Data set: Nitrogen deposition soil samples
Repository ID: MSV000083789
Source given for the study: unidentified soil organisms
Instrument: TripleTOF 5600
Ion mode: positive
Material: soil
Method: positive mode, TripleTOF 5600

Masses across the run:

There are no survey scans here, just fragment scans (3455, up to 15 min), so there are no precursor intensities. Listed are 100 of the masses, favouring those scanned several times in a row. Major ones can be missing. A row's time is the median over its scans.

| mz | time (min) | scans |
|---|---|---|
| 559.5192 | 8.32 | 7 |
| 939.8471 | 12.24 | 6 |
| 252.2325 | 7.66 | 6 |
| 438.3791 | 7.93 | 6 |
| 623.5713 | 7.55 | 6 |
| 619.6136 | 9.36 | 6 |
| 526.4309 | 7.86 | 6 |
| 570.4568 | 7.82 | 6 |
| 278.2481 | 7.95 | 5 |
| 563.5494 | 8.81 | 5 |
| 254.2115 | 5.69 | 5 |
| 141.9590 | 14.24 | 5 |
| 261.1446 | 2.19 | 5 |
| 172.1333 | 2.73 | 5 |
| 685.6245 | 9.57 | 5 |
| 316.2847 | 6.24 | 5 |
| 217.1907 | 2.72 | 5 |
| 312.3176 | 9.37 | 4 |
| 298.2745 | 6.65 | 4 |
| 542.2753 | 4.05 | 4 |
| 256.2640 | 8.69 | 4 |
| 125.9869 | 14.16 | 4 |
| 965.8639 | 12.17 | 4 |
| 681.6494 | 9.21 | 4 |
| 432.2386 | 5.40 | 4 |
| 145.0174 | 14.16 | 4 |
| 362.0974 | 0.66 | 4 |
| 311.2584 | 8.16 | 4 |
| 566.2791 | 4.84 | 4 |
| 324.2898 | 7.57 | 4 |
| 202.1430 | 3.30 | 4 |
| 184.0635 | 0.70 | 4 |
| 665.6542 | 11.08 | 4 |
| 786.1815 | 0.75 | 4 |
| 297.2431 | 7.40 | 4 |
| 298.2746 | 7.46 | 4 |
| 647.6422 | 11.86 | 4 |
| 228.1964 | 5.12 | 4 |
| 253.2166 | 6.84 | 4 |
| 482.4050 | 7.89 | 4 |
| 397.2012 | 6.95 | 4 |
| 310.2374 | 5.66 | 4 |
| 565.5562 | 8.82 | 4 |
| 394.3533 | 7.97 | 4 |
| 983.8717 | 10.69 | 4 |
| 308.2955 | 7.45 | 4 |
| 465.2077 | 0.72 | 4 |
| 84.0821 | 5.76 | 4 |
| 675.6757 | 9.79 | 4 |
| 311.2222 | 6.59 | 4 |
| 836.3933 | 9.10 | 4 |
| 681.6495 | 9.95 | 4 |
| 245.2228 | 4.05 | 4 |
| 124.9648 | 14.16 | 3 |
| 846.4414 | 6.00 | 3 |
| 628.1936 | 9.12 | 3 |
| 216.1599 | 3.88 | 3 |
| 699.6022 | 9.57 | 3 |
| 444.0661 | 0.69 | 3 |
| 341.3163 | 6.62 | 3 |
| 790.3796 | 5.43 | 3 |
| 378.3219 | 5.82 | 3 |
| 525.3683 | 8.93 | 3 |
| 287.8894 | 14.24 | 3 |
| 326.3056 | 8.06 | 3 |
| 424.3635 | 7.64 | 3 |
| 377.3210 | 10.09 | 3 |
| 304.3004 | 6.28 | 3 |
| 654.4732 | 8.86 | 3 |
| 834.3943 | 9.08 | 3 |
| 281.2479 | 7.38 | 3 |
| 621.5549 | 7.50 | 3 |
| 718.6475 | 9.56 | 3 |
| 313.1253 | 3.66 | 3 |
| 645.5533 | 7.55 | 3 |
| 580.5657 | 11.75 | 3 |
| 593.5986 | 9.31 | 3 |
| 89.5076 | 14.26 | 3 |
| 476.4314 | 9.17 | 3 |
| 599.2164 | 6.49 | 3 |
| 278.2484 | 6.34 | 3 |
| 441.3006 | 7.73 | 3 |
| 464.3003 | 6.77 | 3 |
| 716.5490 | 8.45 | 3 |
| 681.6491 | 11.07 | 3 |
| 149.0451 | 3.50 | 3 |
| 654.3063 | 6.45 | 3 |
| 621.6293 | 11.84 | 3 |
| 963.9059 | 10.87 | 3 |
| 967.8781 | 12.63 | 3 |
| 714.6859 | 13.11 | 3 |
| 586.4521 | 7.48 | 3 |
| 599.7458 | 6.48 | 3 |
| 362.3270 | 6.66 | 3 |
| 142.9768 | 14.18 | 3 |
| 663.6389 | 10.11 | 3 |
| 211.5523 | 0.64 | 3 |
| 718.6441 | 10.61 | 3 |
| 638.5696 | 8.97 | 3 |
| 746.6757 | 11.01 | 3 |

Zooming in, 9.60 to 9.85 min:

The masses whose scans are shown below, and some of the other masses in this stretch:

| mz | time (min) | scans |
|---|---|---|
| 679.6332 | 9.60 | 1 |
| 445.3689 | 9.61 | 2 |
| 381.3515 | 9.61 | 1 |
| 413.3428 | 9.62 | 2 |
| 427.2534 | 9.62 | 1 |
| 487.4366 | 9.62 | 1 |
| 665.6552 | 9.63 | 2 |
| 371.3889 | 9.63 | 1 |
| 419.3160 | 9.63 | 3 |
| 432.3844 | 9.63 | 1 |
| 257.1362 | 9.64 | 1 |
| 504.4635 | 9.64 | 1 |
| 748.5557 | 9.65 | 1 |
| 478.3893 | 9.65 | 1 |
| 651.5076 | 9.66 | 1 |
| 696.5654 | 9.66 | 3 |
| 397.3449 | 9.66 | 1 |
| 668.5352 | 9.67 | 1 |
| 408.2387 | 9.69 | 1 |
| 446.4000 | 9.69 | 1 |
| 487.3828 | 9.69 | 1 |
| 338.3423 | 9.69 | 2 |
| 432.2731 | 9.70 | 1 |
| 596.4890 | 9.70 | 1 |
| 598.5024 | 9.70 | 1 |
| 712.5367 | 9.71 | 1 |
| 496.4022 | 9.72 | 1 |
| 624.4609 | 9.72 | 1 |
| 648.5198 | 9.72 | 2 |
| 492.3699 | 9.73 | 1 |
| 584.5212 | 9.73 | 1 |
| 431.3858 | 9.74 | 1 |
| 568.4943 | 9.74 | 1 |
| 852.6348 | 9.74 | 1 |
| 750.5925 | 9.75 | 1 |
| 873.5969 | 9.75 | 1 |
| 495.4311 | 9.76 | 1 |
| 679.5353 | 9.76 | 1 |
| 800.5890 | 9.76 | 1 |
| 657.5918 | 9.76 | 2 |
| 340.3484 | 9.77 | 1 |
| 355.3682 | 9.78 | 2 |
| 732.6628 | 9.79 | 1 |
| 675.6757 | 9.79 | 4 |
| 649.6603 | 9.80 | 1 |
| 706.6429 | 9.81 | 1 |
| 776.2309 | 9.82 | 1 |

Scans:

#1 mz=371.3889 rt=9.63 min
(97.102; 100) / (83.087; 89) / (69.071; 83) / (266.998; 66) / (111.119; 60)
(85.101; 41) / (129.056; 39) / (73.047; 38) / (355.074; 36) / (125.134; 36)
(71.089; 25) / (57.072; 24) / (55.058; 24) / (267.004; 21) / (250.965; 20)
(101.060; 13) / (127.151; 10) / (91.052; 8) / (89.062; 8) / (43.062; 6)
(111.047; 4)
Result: The ion is C24H51O2+. This scan alone may not settle the call.

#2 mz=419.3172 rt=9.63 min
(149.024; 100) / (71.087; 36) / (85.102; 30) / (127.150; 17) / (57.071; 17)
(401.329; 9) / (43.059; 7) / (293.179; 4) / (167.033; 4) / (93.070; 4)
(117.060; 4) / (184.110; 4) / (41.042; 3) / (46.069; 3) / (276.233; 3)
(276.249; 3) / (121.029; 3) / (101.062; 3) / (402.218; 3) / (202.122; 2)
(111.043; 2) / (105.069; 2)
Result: Likely Diisononyl phthalate, CC(C)CCCCCCOC(=O)c1ccccc1C(=O)OCCCCCCC(C)C or a close isomer (C26H42O4, [M+H]+). Confidence 0.73. Likely class: Benzene and substituted derivatives.

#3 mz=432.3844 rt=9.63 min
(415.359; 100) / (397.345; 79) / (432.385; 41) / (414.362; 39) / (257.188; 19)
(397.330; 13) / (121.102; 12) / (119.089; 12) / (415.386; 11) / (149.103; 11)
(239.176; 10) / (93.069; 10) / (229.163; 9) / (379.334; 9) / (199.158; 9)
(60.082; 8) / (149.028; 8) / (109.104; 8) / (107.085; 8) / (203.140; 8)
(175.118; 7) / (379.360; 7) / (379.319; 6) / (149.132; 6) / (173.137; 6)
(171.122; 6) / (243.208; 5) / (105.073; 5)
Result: Tentative composition C28H50NO2+. Confidence 0.81.

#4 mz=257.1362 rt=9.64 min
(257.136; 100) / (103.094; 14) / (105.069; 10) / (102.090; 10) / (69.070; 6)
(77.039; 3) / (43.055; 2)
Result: The ion is C11H22NaO5+. Another ion of the same compound would help confirm this.

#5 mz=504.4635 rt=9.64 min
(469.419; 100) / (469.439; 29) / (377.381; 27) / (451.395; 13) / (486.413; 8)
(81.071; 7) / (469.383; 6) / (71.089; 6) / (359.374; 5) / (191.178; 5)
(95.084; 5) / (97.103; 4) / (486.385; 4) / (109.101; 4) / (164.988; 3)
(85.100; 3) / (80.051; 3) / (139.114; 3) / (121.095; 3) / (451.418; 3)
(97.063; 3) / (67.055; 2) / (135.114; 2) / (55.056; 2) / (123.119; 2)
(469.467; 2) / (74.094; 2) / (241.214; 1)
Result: Tentative composition C29H62NO5+. Another ion of the same compound would help confirm this.

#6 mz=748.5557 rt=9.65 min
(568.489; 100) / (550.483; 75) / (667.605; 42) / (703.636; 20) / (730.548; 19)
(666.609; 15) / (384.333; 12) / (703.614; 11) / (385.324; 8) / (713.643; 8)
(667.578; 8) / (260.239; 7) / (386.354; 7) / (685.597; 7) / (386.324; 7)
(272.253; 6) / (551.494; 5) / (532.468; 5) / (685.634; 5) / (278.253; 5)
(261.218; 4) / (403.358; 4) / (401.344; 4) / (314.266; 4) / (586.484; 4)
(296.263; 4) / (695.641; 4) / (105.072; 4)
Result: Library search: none. No formula scored well. Mass differences fit H2O to 730.548, C6H12O6 to 568.489.

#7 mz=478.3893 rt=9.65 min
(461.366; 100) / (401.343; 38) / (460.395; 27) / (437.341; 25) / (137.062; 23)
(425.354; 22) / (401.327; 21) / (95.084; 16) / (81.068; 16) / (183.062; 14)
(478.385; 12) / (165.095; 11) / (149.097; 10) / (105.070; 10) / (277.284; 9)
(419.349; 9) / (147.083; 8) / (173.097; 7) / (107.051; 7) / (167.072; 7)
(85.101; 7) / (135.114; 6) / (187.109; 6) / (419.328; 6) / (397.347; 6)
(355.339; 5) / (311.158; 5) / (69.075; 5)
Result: Tentative composition C29H52NO4+. Confidence 0.59.

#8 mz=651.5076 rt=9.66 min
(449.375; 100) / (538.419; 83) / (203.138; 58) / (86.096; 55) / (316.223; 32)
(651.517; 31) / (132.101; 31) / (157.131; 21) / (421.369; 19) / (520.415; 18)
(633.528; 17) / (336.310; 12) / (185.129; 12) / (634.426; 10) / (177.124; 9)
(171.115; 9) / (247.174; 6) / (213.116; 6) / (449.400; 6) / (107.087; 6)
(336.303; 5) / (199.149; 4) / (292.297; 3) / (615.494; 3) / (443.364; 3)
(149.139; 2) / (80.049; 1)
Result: Ion C36H67N4O6+, likely [M+H]+ of C36H66N4O6; structure open. Confidence 0.86. Likely class: Carboxylic acids and derivatives.

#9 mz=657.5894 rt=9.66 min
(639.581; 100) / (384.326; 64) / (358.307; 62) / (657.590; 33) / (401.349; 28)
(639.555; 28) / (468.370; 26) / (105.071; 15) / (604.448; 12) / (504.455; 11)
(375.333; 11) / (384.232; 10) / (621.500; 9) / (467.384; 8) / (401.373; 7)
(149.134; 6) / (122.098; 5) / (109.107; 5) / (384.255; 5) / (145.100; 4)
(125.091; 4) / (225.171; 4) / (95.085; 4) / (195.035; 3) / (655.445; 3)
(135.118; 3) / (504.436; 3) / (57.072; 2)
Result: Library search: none. Candidate ion formulas, none certain: C37H77N4O5+ 0.08. Mass differences fit H2O to 639.581. Small ions: 149.134 C11H17+, 122.098 C8H12N+, 105.071 C8H9+.

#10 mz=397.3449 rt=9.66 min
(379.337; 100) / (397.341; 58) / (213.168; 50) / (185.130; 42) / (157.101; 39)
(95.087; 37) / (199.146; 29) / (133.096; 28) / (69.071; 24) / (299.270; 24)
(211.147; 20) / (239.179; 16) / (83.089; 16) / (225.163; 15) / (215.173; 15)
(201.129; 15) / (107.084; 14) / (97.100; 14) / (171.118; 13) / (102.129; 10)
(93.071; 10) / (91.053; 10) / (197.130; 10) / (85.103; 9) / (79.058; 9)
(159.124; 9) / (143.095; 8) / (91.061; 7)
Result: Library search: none. No formula scored well. Mass differences fit H2O to 379.337. Small ions: 157.101 C12H13+, 133.096 C5H13N2O2+, 97.100 C7H13+, 95.087 C7H11+, 69.071 C5H9+.

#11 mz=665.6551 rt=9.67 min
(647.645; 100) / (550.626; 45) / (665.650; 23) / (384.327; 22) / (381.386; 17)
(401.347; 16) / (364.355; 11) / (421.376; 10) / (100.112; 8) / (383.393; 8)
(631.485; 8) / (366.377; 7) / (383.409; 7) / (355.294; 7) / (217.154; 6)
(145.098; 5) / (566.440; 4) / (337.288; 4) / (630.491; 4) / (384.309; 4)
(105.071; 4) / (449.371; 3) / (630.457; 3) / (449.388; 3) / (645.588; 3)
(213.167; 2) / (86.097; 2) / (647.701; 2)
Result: Tentative composition C42H85N2O3+. Confidence 0.51.

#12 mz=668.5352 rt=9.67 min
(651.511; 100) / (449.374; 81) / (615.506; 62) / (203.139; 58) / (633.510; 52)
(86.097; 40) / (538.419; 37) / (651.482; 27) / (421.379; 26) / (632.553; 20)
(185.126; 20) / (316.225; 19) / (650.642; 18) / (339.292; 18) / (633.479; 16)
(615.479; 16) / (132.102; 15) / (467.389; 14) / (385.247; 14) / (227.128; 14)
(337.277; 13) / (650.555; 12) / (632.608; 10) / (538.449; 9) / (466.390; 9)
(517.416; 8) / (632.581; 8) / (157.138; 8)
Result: Elutes with scan 8, and together they fit one molecule, C36H66N4O6, as [M+H]+ there and [M+NH4]+ here. That would make the ion C36H70N5O6+.

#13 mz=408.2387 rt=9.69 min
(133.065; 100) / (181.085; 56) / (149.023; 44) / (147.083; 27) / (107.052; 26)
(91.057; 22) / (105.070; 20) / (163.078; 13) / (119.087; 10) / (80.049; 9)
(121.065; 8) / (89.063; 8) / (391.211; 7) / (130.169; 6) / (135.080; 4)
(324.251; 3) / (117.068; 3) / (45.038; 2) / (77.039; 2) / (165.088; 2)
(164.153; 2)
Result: Ion C22H34NO6+, likely [M+NH4]+ of C22H30O6; structure open. Confidence 0.99.

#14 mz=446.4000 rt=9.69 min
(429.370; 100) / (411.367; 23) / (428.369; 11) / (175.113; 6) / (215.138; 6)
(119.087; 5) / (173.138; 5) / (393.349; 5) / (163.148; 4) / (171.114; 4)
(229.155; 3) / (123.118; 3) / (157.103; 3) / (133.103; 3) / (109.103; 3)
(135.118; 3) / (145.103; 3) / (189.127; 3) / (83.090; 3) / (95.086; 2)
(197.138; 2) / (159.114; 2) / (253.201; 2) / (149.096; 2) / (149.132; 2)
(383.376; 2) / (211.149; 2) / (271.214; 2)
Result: Tentative composition C29H52NO2+. Confidence 0.90.

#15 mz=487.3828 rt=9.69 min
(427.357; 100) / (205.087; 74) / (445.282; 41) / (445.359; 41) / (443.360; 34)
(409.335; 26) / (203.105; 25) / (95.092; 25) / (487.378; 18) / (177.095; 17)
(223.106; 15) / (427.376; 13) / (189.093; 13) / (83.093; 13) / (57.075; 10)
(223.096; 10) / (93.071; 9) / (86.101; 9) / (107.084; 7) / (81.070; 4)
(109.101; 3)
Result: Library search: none. No formula scored well. Mass differences fit C6H6 to 409.335. Small ions: 93.071 C7H9+.

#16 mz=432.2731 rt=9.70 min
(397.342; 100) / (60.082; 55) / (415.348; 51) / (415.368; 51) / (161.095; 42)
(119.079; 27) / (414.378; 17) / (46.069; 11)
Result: Tentative composition C25H38NO5+. Another ion of the same compound would help confirm this.

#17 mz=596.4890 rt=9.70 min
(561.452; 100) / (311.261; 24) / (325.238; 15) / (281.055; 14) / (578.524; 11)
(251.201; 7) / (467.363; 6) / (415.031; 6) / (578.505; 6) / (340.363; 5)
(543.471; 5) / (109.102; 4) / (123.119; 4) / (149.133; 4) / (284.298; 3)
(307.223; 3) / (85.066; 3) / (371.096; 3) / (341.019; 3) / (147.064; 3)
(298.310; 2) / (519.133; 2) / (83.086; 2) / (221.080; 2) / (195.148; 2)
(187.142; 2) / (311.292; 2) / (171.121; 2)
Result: The ion is C35H66NO6+. Confidence 1.00. Likely class: Glycerolipids.

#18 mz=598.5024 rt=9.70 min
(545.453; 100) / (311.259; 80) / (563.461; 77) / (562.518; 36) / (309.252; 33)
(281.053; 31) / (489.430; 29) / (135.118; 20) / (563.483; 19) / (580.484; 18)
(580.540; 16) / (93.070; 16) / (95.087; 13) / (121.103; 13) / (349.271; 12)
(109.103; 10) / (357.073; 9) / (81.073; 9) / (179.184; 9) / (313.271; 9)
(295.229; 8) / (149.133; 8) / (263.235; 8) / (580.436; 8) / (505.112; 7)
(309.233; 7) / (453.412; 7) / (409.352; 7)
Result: Tentative composition C35H68NO6+. Confidence 0.57.
Structure candidates for C35H64O6 [M+NH4]+, most likely first: CCCCCCCCCCCCC(O)C1CCC(C(O)CCCCCCCCCCC2CC(CC(C)=O)C(=O)O2)O1: 0.09; Giganin, CCCCCCCCCCCCCCC(O)C(O)CCC=CCCC(O)CCCCCC(O)CC1=CC(C)OC1=O: 0.07; Corossoline, CCCCCCCCCCCCC(O)C1CCC(C(O)CCCCC(O)CCCCCCCC2=CC(C)OC2=O)O1: 0.06; 4-deoxyannoreticuin, CCCCCCCCCCCCC(O)C1CCC(C(O)CCCCCC(O)CCCCCCC2=CC(C)OC2=O)O1: 0.03; none of these: 0.75

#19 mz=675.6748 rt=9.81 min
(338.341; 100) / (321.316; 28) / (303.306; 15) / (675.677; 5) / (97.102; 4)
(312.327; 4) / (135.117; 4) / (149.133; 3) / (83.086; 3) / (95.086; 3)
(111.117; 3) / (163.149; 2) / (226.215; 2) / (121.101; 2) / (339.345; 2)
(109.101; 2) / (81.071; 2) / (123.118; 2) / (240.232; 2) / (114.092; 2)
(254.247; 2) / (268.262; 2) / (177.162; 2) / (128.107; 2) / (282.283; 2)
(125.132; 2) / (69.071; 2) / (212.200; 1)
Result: The ion is C44H87N2O2+. Confidence 0.98.

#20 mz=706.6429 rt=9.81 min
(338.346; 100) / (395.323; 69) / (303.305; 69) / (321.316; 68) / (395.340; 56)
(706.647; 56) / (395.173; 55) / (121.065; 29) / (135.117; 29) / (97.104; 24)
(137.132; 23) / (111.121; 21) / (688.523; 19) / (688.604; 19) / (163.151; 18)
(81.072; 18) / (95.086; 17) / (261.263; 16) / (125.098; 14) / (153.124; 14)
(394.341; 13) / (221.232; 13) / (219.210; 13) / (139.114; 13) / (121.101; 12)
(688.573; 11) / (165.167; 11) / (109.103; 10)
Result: Tentative composition C48H84NO2+. This scan alone may not settle the call.

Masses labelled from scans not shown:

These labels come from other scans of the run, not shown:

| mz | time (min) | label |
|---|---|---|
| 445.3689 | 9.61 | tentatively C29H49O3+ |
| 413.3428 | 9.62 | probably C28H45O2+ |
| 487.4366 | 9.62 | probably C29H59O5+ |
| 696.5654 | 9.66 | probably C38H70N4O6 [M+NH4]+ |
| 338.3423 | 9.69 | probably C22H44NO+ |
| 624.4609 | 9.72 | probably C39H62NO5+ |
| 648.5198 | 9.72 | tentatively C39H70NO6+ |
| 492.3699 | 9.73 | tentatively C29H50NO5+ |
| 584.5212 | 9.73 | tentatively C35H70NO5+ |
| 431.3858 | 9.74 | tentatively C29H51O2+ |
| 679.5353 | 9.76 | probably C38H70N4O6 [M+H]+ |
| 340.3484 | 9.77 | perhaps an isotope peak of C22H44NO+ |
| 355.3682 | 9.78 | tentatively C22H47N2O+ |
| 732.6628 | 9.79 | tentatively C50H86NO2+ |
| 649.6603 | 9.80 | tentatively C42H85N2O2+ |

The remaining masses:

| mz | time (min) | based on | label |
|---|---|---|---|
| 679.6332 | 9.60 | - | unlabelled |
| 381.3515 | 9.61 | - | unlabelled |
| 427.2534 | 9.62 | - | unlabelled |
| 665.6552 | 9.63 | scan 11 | tentatively C42H85N2O3+ |
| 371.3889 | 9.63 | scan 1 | probably C24H51O2+ |
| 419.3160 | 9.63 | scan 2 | likely Diisononyl phthalate or an isomer, C26H42O4 [M+H]+, usually a lab contaminant |
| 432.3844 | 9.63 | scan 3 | tentatively C28H50NO2+ |
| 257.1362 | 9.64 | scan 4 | probably C11H22NaO5+ |
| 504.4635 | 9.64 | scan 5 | tentatively C29H62NO5+ |
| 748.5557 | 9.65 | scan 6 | unlabelled |
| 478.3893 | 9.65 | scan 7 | tentatively C29H52NO4+ |
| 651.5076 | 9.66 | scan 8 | probably C36H66N4O6 [M+H]+ |
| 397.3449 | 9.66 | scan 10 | unlabelled |
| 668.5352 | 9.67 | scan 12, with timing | probably [M+NH4]+ of the molecule that gives 651.5076 (C36H66N4O6) |
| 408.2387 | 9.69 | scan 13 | probably C22H30O6 [M+NH4]+ |
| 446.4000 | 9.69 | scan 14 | tentatively C29H52NO2+ |
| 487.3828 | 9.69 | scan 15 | unlabelled |
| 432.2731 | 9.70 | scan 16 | tentatively C25H38NO5+ |
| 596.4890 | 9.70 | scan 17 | C35H66NO6+ |
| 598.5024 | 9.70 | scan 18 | tentatively C35H68NO6+ |
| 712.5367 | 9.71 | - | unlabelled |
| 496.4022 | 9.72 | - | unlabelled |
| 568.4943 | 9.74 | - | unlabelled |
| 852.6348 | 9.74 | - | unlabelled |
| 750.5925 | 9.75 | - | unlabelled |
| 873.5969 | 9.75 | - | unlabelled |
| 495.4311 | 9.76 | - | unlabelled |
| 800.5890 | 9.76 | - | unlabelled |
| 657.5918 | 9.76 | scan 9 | unlabelled |
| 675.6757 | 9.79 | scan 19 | C44H87N2O2+ |
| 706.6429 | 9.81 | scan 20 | tentatively C48H84NO2+ |
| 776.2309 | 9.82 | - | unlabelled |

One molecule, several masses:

- At 9.66 min, 2 masses probably come from one molecule, C36H66N4O6: 651.5076 [M+H]+ and 668.5352 [M+NH4]+.